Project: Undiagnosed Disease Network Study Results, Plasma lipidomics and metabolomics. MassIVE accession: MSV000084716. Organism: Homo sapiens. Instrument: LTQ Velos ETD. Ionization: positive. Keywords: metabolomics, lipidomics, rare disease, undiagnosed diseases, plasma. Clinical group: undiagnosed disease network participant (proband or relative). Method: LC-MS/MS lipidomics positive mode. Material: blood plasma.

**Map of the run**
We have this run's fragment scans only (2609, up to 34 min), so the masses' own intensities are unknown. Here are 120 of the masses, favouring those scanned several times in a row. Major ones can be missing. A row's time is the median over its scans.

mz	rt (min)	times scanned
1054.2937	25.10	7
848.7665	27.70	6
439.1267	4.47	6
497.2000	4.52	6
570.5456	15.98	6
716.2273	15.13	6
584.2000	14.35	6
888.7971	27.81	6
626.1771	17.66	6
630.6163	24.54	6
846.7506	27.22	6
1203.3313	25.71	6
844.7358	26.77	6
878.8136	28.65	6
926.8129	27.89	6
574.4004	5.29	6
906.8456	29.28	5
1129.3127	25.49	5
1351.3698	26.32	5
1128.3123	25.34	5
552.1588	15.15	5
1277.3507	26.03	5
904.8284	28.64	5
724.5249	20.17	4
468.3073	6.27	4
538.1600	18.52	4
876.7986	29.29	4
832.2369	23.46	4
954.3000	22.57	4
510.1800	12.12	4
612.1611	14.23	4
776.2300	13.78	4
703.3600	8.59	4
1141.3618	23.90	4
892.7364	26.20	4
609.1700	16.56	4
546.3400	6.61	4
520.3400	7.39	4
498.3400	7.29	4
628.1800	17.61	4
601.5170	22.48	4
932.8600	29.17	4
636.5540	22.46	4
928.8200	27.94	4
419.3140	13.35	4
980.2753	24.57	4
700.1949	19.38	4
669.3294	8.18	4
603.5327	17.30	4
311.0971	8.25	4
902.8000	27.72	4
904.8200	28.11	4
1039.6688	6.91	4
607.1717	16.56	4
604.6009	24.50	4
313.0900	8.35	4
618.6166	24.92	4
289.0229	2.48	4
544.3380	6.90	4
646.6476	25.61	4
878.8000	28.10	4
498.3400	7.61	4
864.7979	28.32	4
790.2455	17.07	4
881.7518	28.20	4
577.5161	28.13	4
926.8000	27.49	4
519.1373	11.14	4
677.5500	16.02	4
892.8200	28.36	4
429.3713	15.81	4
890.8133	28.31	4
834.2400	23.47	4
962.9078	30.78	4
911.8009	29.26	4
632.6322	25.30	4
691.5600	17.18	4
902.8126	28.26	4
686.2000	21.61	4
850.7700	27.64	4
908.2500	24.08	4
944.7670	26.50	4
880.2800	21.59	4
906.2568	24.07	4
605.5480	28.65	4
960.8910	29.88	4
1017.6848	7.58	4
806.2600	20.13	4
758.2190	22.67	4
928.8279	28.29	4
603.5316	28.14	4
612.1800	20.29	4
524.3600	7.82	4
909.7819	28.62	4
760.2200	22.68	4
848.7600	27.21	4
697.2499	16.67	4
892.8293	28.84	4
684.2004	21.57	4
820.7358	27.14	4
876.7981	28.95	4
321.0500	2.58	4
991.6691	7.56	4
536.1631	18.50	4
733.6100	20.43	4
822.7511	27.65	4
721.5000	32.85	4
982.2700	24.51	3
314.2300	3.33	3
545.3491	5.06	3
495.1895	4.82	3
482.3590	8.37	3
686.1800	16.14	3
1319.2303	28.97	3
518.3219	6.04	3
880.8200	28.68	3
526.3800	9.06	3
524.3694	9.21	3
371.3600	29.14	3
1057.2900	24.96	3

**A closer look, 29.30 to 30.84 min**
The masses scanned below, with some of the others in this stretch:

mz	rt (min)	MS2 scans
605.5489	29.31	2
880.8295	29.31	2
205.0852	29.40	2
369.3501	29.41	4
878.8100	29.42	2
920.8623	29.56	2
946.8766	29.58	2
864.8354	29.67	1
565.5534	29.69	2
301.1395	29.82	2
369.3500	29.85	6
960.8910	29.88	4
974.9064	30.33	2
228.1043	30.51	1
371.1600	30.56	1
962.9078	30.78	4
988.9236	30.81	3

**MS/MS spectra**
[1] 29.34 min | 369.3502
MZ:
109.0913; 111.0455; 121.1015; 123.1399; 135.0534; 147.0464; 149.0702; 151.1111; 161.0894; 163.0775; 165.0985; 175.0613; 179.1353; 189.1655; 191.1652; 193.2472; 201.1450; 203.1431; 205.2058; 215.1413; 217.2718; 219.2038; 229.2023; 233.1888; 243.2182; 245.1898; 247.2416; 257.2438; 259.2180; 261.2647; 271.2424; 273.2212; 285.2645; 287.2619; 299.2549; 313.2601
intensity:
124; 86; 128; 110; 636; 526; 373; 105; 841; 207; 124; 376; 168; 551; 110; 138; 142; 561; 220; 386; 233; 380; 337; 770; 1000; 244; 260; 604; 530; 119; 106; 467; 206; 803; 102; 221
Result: Tentative composition C27H45+. A better scan would help confirm this. Much of the strong signal is not assigned to this ion.

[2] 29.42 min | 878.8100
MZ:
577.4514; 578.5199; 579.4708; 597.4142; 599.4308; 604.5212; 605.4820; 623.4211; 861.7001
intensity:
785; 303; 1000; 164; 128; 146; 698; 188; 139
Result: The ion is C55H108NO6+. A better scan would help confirm this. Much of the strong signal is not assigned to this ion.

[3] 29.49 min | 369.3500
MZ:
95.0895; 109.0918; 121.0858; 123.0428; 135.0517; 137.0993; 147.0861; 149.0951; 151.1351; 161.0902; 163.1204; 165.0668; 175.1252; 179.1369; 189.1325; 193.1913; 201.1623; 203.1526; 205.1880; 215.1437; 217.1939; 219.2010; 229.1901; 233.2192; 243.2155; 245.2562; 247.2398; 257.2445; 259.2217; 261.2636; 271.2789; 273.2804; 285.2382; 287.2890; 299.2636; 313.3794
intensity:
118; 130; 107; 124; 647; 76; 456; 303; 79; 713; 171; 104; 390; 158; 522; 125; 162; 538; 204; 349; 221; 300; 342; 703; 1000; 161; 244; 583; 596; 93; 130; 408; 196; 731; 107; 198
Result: Tentative composition C27H45+. A better scan would help confirm this. Much of the strong signal is not assigned to this ion.

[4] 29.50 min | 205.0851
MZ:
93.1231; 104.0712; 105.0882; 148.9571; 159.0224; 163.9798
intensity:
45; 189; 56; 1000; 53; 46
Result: Tentative composition C12H13O3+. A better scan would help confirm this. Much of the strong signal is not assigned to this ion.

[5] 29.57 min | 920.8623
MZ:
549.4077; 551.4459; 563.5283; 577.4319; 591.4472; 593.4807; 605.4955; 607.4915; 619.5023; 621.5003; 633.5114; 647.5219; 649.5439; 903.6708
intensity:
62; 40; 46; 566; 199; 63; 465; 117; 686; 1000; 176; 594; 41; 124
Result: Tentative composition C58H114NO6+. Much of the strong signal is not assigned to this ion.

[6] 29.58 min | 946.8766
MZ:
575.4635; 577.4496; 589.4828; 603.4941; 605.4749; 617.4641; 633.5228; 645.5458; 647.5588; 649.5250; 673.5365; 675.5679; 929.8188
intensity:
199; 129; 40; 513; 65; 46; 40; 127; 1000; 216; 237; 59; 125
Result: Tentative composition C60H116NO6+.

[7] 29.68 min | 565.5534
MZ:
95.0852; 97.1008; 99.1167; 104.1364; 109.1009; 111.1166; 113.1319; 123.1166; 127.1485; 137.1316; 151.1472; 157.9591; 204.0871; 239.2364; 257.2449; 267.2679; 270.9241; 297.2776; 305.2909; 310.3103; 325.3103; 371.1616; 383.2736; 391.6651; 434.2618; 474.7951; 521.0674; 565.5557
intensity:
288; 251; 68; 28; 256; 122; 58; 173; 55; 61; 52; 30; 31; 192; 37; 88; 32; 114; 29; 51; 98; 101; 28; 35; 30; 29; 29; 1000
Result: Ranked ion formulas (unconfirmed): C37H73O3+ 0.84. If right, neutral C37H72O3, [M+H]+. Assuming C37H73O3+: fragments: 325.3103 C21H41O2+, 297.2776 C19H37O2+, 267.2679 C18H35O+, 239.2364 C16H31O+, 151.1472 C11H19+, 137.1316 C10H17+, 127.1485 C9H19+, 123.1166 C9H15+, 113.1319 C8H17+, 111.1166 C8H15+, 109.1009 C8H13+, 99.1167 C7H15+, 97.1008 C7H13+, 95.0852 C7H11+.

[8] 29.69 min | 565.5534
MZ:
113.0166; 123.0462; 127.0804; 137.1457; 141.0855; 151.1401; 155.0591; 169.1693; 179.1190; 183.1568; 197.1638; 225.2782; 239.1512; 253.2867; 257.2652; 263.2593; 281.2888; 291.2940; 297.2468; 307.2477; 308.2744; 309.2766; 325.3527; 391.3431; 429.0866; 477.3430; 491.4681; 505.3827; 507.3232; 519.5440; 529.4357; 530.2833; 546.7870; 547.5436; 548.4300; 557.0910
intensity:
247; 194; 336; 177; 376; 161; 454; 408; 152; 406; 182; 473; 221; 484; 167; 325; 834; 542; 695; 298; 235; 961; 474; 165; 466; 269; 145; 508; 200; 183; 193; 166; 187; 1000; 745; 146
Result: Tentative composition C37H73O3+. Much of the strong signal is not assigned to this ion.

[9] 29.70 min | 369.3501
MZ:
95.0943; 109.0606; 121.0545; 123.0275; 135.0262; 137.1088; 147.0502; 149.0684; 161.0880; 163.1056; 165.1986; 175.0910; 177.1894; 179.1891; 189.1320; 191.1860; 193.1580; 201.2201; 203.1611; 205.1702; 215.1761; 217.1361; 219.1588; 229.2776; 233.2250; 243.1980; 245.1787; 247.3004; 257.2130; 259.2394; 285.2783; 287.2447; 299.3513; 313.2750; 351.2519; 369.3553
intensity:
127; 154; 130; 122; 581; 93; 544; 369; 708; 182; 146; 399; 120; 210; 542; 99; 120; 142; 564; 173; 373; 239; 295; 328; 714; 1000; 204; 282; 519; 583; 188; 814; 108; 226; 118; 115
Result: The ion is C27H45+. A better scan would help confirm this. Much of the strong signal is not assigned to this ion.

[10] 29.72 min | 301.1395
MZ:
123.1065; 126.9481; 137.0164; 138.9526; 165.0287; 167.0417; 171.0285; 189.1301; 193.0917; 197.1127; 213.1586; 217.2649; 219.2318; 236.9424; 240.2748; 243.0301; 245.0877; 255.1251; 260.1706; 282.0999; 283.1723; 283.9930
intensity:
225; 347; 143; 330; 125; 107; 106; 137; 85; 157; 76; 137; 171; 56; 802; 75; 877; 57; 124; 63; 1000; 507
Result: Tentative composition C16H22NaO4+. A better scan would help confirm this.

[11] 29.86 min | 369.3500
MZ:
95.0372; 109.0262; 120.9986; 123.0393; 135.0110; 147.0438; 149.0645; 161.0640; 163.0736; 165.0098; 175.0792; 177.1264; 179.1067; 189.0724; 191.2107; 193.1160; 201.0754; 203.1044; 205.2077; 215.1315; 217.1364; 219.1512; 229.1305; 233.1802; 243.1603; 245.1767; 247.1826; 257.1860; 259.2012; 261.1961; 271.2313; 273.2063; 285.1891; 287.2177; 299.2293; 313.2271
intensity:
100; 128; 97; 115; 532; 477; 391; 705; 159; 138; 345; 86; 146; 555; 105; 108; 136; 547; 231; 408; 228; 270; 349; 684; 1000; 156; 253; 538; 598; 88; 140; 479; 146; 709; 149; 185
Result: The ion is C27H45+. A better scan would help confirm this. Much of the strong signal is not assigned to this ion.

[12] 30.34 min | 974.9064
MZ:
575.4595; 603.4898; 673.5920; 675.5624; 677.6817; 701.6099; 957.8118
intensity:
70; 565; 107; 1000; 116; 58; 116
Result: The ion is C62H120NO6+. Much of the strong signal is not assigned to this ion.

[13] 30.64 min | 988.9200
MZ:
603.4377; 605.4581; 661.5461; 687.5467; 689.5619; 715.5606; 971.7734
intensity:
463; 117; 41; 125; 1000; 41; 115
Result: Tentative composition C63H122NO6+. Much of the strong signal is not assigned to this ion.

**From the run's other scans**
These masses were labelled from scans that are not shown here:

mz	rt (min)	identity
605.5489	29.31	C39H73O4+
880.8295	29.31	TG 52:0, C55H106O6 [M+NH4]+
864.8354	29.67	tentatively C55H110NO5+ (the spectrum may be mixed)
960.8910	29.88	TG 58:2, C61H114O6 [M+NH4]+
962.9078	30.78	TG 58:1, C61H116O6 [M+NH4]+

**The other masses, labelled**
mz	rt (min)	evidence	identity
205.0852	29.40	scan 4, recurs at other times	tentatively C12H13O3+ (the spectrum may be mixed) (perhaps background, or a peak's tail)
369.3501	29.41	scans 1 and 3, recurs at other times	tentatively C27H45+ (the spectrum may be mixed) (perhaps background, or a peak's tail)
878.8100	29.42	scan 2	probably C55H108NO6+ (the spectrum may be mixed)
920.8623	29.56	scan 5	tentatively C58H114NO6+ (the spectrum may be mixed)
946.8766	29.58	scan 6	tentatively C60H116NO6+
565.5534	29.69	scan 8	tentatively C37H73O3+ (the spectrum may be mixed)
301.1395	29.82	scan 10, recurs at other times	tentatively C16H22NaO4+ (perhaps background, or a peak's tail)
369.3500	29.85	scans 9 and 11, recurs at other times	probably C27H45+ (the spectrum may be mixed) (perhaps background, or a peak's tail)
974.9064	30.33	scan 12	probably C62H120NO6+ (the spectrum may be mixed)
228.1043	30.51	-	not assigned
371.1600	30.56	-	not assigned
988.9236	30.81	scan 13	tentatively C63H122NO6+ (the spectrum may be mixed)